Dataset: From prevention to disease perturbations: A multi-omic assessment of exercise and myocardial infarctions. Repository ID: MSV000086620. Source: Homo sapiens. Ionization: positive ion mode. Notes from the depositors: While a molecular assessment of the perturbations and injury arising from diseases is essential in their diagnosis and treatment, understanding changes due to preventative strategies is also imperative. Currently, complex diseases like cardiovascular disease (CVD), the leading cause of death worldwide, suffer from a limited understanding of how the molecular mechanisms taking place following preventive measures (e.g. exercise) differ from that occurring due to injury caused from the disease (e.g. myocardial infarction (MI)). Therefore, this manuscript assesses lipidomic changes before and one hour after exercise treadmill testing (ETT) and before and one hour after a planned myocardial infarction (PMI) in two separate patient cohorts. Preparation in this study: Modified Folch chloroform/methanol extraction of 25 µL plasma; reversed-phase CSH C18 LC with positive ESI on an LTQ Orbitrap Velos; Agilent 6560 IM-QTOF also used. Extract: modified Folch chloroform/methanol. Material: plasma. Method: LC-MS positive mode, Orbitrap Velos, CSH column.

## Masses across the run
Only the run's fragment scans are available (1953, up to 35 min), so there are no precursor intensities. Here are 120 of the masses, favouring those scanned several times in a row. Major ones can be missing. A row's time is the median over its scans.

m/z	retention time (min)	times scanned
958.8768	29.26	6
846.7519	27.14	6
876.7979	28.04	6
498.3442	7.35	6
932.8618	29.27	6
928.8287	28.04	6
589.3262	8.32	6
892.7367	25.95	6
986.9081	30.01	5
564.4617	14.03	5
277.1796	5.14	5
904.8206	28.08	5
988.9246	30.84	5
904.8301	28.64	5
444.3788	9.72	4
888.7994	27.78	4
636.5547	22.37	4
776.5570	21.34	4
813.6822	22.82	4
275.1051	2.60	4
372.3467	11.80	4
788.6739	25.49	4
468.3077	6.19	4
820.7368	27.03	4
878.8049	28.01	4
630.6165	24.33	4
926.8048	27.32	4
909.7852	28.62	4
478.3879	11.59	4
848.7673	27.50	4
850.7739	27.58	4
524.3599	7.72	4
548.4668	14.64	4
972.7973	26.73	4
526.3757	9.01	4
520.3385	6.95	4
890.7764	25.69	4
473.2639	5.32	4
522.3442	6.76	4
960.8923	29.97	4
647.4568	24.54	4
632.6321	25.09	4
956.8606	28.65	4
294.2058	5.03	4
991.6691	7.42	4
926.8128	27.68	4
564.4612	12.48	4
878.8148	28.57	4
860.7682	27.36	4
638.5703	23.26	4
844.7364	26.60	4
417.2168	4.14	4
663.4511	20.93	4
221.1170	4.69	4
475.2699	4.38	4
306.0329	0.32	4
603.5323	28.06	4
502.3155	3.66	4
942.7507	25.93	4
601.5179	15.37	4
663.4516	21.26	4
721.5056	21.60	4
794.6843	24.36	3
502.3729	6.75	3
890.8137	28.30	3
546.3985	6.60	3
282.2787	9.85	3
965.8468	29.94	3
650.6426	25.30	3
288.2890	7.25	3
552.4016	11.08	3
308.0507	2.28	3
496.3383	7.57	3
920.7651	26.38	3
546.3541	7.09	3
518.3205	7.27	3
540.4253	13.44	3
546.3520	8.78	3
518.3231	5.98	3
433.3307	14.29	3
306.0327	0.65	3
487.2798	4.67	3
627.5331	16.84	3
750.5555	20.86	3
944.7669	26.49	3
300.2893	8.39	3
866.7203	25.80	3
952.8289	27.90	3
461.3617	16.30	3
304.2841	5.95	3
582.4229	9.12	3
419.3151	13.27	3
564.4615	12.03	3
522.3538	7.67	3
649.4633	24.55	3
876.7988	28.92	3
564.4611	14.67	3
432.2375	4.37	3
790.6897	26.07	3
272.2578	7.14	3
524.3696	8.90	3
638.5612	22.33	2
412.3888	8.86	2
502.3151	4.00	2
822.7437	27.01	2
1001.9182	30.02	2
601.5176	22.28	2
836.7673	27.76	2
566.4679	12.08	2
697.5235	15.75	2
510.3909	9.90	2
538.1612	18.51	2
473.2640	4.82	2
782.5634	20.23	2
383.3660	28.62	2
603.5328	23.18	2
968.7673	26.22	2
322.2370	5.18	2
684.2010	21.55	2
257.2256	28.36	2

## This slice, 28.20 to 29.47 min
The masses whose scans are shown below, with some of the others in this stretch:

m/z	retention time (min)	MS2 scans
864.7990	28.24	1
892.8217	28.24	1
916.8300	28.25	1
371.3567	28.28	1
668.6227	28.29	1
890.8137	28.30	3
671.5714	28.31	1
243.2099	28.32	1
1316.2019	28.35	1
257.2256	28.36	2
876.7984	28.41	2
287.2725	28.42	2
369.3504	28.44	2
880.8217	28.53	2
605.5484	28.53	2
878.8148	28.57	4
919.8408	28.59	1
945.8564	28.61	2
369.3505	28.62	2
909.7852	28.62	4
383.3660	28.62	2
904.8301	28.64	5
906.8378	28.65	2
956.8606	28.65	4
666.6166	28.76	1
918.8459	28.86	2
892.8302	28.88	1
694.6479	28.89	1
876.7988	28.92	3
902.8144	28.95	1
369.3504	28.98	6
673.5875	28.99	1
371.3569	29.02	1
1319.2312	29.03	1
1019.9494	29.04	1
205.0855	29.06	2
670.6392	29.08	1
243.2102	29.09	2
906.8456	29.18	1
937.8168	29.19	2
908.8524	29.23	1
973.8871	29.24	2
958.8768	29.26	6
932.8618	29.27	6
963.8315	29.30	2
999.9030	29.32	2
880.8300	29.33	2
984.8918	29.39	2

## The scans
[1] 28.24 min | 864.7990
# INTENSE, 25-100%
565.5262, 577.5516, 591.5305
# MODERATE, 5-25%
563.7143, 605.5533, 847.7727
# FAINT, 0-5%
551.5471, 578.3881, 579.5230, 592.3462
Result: The ion is C54H106NO6+.

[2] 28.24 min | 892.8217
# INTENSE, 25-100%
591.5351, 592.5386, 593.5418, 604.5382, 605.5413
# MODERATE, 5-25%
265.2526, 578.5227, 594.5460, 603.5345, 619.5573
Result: The ion is C56H108NO6+. What was isolated is the M+2 isotope of that ion.

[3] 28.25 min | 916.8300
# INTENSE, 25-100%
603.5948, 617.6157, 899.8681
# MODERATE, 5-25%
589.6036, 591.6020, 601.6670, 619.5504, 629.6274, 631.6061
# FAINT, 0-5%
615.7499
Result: The ion is C58H110NO6+. This scan alone may not settle the call.

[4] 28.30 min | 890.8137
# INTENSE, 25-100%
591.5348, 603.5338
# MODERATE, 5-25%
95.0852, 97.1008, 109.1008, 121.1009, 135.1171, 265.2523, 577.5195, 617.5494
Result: triacylglycerol; TG 53:2; C56H104O6; [M+NH4]+.
Peak assignments:
- 617.5494 = C40H73O4+
- 603.5338 = C39H71O4+
- 591.5348 = C38H71O4+
- 577.5195 = C37H69O4+
- 265.2523 = C18H33O+
- 135.1171 = C10H15+
- 121.1009 = C9H13+
- 109.1008 = C8H13+
- 97.1008 = C7H13+
- 95.0852 = C7H11+

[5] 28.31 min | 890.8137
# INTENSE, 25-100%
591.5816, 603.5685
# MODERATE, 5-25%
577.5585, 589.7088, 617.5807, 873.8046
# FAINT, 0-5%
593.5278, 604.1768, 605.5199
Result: The ion is C56H108NO6+. This scan alone may not settle the call.

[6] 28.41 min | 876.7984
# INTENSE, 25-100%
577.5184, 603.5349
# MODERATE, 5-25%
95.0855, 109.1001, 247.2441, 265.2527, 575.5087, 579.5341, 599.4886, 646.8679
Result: [M+NH4]+ of TG 52:2, C55H102O6 (rule-based lipid annotation).
Peak assignments:
- 603.5349 = C39H71O4+
- 579.5341 = C37H71O4+
- 577.5184 = C37H69O4+
- 265.2527 = C18H33O+
- 95.0855 = C7H11+

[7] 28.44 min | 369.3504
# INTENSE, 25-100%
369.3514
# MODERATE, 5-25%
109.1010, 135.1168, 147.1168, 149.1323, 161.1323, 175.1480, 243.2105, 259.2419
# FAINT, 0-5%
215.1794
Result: The ion is C27H45+. Estimated probability 1.00. Likely class: Steroids and steroid derivatives.
Peak assignments:
- 369.3514 = C27H45+ precursor
- 259.2419 = C19H31+ loss of C8H14
- 243.2105 = C18H27+ loss of C9H18
- 215.1794 = C16H23+ loss of C11H22
- 175.1480 = C13H19+ loss of C14H26
- 161.1323 = C12H17+
- 149.1323 = C11H17+
- 147.1168 = C11H15+
- 135.1168 = C10H15+
- 109.1010 = C8H13+

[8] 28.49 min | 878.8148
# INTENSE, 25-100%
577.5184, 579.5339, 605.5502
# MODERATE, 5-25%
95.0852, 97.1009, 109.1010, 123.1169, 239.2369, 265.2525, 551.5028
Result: [M+NH4]+ of TG 52:1, C55H104O6 (rule-based lipid annotation). Sum composition; the individual chains are not resolved.
Peak assignments:
- 605.5502 = C39H73O4+
- 579.5339 = C37H71O4+
- 577.5184 = C37H69O4+
- 551.5028 = C35H67O4+
- 265.2525 = C18H33O+
- 239.2369 = C16H31O+
- 123.1169 = C9H15+
- 109.1010 = C8H13+
- 97.1009 = C7H13+
- 95.0852 = C7H11+

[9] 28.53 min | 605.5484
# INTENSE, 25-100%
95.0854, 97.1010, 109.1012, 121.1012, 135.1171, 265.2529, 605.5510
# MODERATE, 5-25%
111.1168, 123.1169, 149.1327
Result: The ion is C39H73O4+. Estimated probability 0.96. Likely class: Glycerolipids.
Peak assignments:
- 605.5510 = C39H73O4+ precursor
- 265.2529 = C18H33O+
- 149.1327 = C11H17+
- 135.1171 = C10H15+
- 123.1169 = C9H15+
- 121.1012 = C9H13+
- 111.1168 = C8H15+
- 109.1012 = C8H13+
- 97.1010 = C7H13+
- 95.0854 = C7H11+

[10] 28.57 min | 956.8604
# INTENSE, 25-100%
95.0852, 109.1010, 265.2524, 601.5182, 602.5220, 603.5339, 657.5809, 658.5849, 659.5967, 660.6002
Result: [M+NH4]+ of TG 58:4, C61H110O6 (rule-based lipid annotation).
Peak assignments:
- 659.5967 = C43H79O4+
- 657.5809 = C43H77O4+
- 603.5339 = C39H71O4+
- 601.5182 = C39H69O4+
- 265.2524 = C18H33O+
- 109.1010 = C8H13+
- 95.0852 = C7H11+

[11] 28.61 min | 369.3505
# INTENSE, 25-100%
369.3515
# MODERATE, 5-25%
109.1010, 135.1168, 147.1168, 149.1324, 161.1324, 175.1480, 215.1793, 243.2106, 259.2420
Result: The ion is C27H45+. Estimated probability 1.00. Likely class: Steroids and steroid derivatives.
Peak assignments:
- 369.3515 = C27H45+ precursor
- 259.2420 = C19H31+ loss of C8H14
- 243.2106 = C18H27+ loss of C9H18
- 215.1793 = C16H23+ loss of C11H22
- 175.1480 = C13H19+ loss of C14H26
- 161.1324 = C12H17+
- 149.1324 = C11H17+
- 147.1168 = C11H15+
- 135.1168 = C10H15+
- 109.1010 = C8H13+

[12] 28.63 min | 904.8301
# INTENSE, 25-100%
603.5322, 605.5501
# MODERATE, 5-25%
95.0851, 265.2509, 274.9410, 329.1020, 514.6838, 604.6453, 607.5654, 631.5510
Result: triacylglycerol; TG 54:2; C57H106O6; [M+NH4]+.
Peak assignments:
- 631.5510 = C40H73NO4+•
- 607.5654 = C39H75O4+
- 605.5501 = C39H73O4+
- 603.5322 = C39H71O4+
- 95.0851 = C7H11+

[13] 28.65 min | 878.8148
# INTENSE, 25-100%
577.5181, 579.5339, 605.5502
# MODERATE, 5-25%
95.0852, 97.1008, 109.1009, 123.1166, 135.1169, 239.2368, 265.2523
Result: [M+NH4]+ of TG 52:1, C55H104O6 (rule-based lipid annotation).
Peak assignments:
- 605.5502 = C39H73O4+
- 579.5339 = C37H71O4+
- 577.5181 = C37H69O4+
- 265.2523 = C18H33O+
- 239.2368 = C16H31O+
- 135.1169 = C10H15+
- 123.1166 = C9H15+
- 109.1009 = C8H13+
- 97.1008 = C7H13+
- 95.0852 = C7H11+

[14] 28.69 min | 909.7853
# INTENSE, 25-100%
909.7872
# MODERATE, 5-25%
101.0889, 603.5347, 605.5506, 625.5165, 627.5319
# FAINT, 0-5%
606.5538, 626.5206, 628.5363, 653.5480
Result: Appears at about the same time as scan 12, and the two masses fit one molecule, C57H106O6, as [M+NH4]+ there and [M+Na]+ here. That would make the ion C57H106NaO6+.
Peak assignments:
- 909.7872 = C57H106NaO6+ precursor
- 653.5480 = C41H74NaO4+
- 625.5165 = C39H70NaO4+
- 605.5506 = C39H73O4+

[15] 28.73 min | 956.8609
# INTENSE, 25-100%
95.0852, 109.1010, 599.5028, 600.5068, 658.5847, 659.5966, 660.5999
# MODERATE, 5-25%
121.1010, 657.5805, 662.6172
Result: Lipid: TG 58:4 (C61H110O6, [M+NH4]+).
Peak assignments:
- 659.5966 = C43H79O4+
- 657.5805 = C43H77O4+
- 599.5028 = C39H67O4+
- 121.1010 = C9H13+
- 109.1010 = C8H13+
- 95.0852 = C7H11+

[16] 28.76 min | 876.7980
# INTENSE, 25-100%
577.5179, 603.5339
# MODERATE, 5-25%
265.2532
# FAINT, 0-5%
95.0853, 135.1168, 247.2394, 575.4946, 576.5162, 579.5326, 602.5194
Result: triacylglycerol; TG 52:2; C55H102O6; [M+NH4]+.
Peak assignments:
- 603.5339 = C39H71O4+
- 579.5326 = C37H71O4+
- 577.5179 = C37H69O4+
- 265.2532 = C18H33O+
- 95.0853 = C7H11+

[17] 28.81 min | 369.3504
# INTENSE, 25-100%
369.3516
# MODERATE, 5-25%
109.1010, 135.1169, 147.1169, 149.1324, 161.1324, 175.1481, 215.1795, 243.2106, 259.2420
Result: The ion is C27H45+. Estimated probability 1.00. Likely class: Steroids and steroid derivatives.
Peak assignments:
- 369.3516 = C27H45+ precursor
- 259.2420 = C19H31+ loss of C8H14
- 243.2106 = C18H27+ loss of C9H18
- 215.1795 = C16H23+ loss of C11H22
- 175.1481 = C13H19+ loss of C14H26
- 161.1324 = C12H17+
- 149.1324 = C11H17+
- 147.1169 = C11H15+
- 135.1169 = C10H15+
- 109.1010 = C8H13+

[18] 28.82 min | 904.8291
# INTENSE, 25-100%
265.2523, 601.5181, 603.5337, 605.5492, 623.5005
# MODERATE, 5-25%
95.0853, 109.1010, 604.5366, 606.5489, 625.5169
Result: Lipid: TG 54:2 (C57H106O6, [M+NH4]+).
Peak assignments:
- 605.5492 = C39H73O4+
- 603.5337 = C39H71O4+
- 265.2523 = C18H33O+
- 109.1010 = C8H13+
- 95.0853 = C7H11+

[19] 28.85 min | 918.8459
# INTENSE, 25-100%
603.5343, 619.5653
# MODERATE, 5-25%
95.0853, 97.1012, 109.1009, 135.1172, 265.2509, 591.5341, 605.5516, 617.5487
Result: [M+NH4]+ of TG 55:2, C58H108O6 (rule-based lipid annotation). Sum composition; the individual chains are not resolved.
Peak assignments:
- 619.5653 = C40H75O4+
- 617.5487 = C40H73O4+
- 605.5516 = C39H73O4+
- 603.5343 = C39H71O4+
- 591.5341 = C38H71O4+
- 135.1172 = C10H15+
- 109.1009 = C8H13+
- 97.1012 = C7H13+
- 95.0853 = C7H11+

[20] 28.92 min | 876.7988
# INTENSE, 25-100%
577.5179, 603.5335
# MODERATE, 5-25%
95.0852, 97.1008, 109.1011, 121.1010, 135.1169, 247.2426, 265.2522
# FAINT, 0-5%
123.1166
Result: [M+NH4]+ of TG 52:2, C55H102O6 (rule-based lipid annotation).
Peak assignments:
- 603.5335 = C39H71O4+
- 577.5179 = C37H69O4+
- 265.2522 = C18H33O+
- 247.2426 = C18H31+
- 135.1169 = C10H15+
- 121.1010 = C9H13+
- 109.1011 = C8H13+
- 97.1008 = C7H13+
- 95.0852 = C7H11+

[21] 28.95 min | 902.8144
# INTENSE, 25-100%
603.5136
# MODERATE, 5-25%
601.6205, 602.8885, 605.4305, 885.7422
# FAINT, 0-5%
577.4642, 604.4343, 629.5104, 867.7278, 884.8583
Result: The ion is C57H108NO6+. Much of the strong signal is not assigned to this ion.

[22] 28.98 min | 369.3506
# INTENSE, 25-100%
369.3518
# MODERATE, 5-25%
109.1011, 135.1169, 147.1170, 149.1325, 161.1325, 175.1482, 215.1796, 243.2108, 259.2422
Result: The ion is C27H45+. Estimated probability 1.00. Likely class: Steroids and steroid derivatives.
Peak assignments:
- 369.3518 = C27H45+ precursor
- 259.2422 = C19H31+ loss of C8H14
- 243.2108 = C18H27+ loss of C9H18
- 215.1796 = C16H23+ loss of C11H22
- 175.1482 = C13H19+ loss of C14H26
- 161.1325 = C12H17+
- 149.1325 = C11H17+
- 147.1170 = C11H15+
- 135.1169 = C10H15+
- 109.1011 = C8H13+

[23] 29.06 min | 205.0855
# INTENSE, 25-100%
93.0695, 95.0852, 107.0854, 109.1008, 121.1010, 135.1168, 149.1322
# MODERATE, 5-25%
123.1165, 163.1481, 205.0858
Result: The ion is C12H13O3+. Estimated probability 0.97.
Peak assignments:
- 205.0858 = C12H13O3+ precursor
- 121.1010 = C9H13+ loss of C3O3
- 107.0854 = C8H11+ loss of C4H2O3
- 93.0695 = C7H9+ loss of C5H4O3

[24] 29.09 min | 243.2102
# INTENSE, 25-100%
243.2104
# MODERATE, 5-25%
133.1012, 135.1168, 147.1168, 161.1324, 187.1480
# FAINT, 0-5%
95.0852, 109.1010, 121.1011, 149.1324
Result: The ion is C18H27+. Estimated probability 1.00.
Peak assignments:
- 243.2104 = C18H27+ precursor
- 187.1480 = C14H19+ loss of C4H8
- 161.1324 = C12H17+ loss of C6H10
- 149.1324 = C11H17+ loss of C7H10
- 147.1168 = C11H15+ loss of C7H12
- 135.1168 = C10H15+ loss of C8H12
- 133.1012 = C10H13+ loss of C8H14
- 121.1011 = C9H13+ loss of C9H14
- 109.1010 = C8H13+ loss of C10H14
- 95.0852 = C7H11+ loss of C11H16

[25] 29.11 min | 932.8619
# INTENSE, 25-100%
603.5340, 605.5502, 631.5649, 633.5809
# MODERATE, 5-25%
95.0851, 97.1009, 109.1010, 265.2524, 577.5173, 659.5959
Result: Level 3: TG 56:2 | C59H110O6 | [M+NH4]+.
Peak assignments:
- 659.5959 = C43H79O4+
- 633.5809 = C41H77O4+
- 631.5649 = C41H75O4+
- 605.5502 = C39H73O4+
- 603.5340 = C39H71O4+
- 577.5173 = C37H69O4+
- 265.2524 = C18H33O+
- 109.1010 = C8H13+
- 97.1009 = C7H13+
- 95.0851 = C7H11+

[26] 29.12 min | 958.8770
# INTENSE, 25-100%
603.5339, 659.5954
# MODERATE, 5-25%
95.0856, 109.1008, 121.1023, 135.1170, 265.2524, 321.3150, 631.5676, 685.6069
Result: Lipid: TG 58:3 (C61H112O6, [M+NH4]+).
Peak assignments:
- 659.5954 = C43H79O4+
- 631.5676 = C41H75O4+
- 603.5339 = C39H71O4+
- 321.3150 = C22H41O+
- 265.2524 = C18H33O+
- 135.1170 = C10H15+
- 109.1008 = C8H13+
- 95.0856 = C7H11+

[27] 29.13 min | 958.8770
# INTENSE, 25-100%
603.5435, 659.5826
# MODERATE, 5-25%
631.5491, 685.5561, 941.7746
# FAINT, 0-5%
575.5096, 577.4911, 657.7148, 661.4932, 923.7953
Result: The ion is C61H116NO6+. Estimated probability 1.00. Likely class: Glycerolipids.
Peak assignments:
- 659.5826 = C42H77NO4+•

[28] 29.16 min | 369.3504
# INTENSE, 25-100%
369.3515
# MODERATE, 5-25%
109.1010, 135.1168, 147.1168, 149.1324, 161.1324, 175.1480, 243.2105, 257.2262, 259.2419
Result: The ion is C27H45+. Estimated probability 1.00. Likely class: Steroids and steroid derivatives.
Peak assignments:
- 369.3515 = C27H45+ precursor
- 259.2419 = C19H31+ loss of C8H14
- 257.2262 = C19H29+ loss of C8H16
- 243.2105 = C18H27+ loss of C9H18
- 175.1480 = C13H19+ loss of C14H26
- 161.1324 = C12H17+
- 149.1324 = C11H17+
- 147.1168 = C11H15+
- 135.1168 = C10H15+
- 109.1010 = C8H13+

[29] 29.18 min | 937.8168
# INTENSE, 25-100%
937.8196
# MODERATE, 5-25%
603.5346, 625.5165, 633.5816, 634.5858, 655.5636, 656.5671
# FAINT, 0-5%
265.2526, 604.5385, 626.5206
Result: Elutes with scan 25, and the two masses fit one molecule, C59H110O6, as [M+NH4]+ there and [M+Na]+ here. The ion is then C59H110NaO6+.
Peak assignments:
- 937.8196 = C59H110NaO6+ precursor
- 625.5165 = C39H70NaO4+
- 265.2526 = C18H33O+

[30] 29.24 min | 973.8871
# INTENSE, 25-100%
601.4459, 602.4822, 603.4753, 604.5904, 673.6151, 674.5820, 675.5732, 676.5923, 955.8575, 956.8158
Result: Tentative composition C61H117N2O6+. Another ion of the same compound would help confirm this. Estimated probability 0.89.
Peak assignments:
- 955.8575 = C61H113NO6+•
- 674.5820 = C43H78O5+•
- 673.6151 = C44H81O4+

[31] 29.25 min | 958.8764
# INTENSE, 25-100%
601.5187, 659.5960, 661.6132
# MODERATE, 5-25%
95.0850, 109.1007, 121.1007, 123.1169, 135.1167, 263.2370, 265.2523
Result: Lipid: TG 58:3 (C61H112O6, [M+NH4]+).
Peak assignments:
- 661.6132 = C43H81O4+
- 659.5960 = C43H79O4+
- 601.5187 = C39H69O4+
- 265.2523 = C18H33O+
- 263.2370 = C18H31O+
- 135.1167 = C10H15+
- 123.1169 = C9H15+
- 121.1007 = C9H13+
- 109.1007 = C8H13+
- 95.0850 = C7H11+

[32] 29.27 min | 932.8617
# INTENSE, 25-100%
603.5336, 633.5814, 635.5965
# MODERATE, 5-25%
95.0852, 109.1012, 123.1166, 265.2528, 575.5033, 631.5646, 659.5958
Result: triacylglycerol; TG 56:2; C59H110O6; [M+NH4]+.
Peak assignments:
- 659.5958 = C43H79O4+
- 635.5965 = C41H79O4+
- 633.5814 = C41H77O4+
- 631.5646 = C41H75O4+
- 603.5336 = C39H71O4+
- 575.5033 = C37H67O4+
- 265.2528 = C18H33O+
- 123.1166 = C9H15+
- 109.1012 = C8H13+
- 95.0852 = C7H11+

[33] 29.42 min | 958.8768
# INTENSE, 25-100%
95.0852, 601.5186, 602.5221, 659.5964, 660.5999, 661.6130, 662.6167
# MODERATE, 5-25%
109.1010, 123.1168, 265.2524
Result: Lipid: TG 58:3 (C61H112O6, [M+NH4]+).
Peak assignments:
- 661.6130 = C43H81O4+
- 659.5964 = C43H79O4+
- 601.5186 = C39H69O4+
- 265.2524 = C18H33O+
- 123.1168 = C9H15+
- 109.1010 = C8H13+
- 95.0852 = C7H11+

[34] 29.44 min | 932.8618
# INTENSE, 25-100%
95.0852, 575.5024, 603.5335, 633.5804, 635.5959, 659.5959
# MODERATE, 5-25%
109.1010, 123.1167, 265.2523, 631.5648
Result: Level 3: TG 56:2 | C59H110O6 | [M+NH4]+.
Peak assignments:
- 659.5959 = C43H79O4+
- 635.5959 = C41H79O4+
- 633.5804 = C41H77O4+
- 631.5648 = C41H75O4+
- 603.5335 = C39H71O4+
- 575.5024 = C37H67O4+
- 265.2523 = C18H33O+
- 123.1167 = C9H15+
- 109.1010 = C8H13+
- 95.0852 = C7H11+

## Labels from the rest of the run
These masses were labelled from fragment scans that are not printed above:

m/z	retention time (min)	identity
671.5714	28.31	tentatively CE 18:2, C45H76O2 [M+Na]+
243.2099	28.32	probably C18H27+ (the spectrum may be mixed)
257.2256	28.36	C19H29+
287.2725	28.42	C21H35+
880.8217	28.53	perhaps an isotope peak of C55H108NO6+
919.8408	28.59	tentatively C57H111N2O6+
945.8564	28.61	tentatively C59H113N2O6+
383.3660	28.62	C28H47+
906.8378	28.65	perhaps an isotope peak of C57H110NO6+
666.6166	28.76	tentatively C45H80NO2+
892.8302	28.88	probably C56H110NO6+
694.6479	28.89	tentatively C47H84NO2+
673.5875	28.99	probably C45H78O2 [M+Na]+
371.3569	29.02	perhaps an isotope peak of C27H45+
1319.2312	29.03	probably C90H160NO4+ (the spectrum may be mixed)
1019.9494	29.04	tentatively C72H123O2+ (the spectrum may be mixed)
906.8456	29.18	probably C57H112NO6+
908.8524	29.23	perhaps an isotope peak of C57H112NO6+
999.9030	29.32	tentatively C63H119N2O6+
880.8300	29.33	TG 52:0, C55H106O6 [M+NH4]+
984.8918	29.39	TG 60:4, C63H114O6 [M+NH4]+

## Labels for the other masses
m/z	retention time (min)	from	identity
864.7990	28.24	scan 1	probably C54H106NO6+
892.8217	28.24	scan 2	perhaps an isotope peak of C56H108NO6+
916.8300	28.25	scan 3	probably C58H110NO6+
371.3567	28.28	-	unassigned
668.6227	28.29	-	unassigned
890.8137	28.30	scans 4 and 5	TG 53:2, C56H104O6 [M+NH4]+
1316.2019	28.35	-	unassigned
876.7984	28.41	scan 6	TG 52:2, C55H102O6 [M+NH4]+
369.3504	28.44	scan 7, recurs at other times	C27H45+ (perhaps background, or a peak's tail)
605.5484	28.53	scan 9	C39H73O4+
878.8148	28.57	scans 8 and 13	TG 52:1, C55H104O6 [M+NH4]+
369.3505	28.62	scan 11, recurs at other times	C27H45+ (perhaps background, or a peak's tail)
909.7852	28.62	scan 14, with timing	probably [M+Na]+ of the molecule that gives 904.8301 (TG 54:2)
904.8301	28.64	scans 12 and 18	TG 54:2, C57H106O6 [M+NH4]+
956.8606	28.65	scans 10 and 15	TG 58:4, C61H110O6 [M+NH4]+
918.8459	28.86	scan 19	TG 55:2, C58H108O6 [M+NH4]+
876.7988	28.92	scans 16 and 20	TG 52:2, C55H102O6 [M+NH4]+
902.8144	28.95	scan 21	probably C57H108NO6+ (the spectrum may be mixed)
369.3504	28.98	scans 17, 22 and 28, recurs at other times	C27H45+ (perhaps background, or a peak's tail)
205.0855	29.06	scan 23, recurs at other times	C12H13O3+ (perhaps background, or a peak's tail)
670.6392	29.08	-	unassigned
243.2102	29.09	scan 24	C18H27+
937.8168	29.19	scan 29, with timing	probably [M+Na]+ of the molecule that gives 932.8618 (TG 56:2)
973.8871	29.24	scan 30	tentatively C61H117N2O6+
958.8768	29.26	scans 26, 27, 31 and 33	TG 58:3, C61H112O6 [M+NH4]+
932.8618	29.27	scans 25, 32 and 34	TG 56:2, C59H110O6 [M+NH4]+
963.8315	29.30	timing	probably [M+Na]+ of the molecule that gives 958.8768 (TG 58:3)

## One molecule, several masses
- At 28.64 min, 2 masses probably come from one molecule, TG 54:2 (C57H106O6): 904.8301 [M+NH4]+ and 909.7852 [M+Na]+.
- At 29.26 min, 2 masses probably come from one molecule, TG 58:3 (C61H112O6): 958.8768 [M+NH4]+ and 963.8315 [M+Na]+.
- At 29.27 min, 2 masses probably come from one molecule, TG 56:2 (C59H110O6): 932.8618 [M+NH4]+ and 937.8168 [M+Na]+.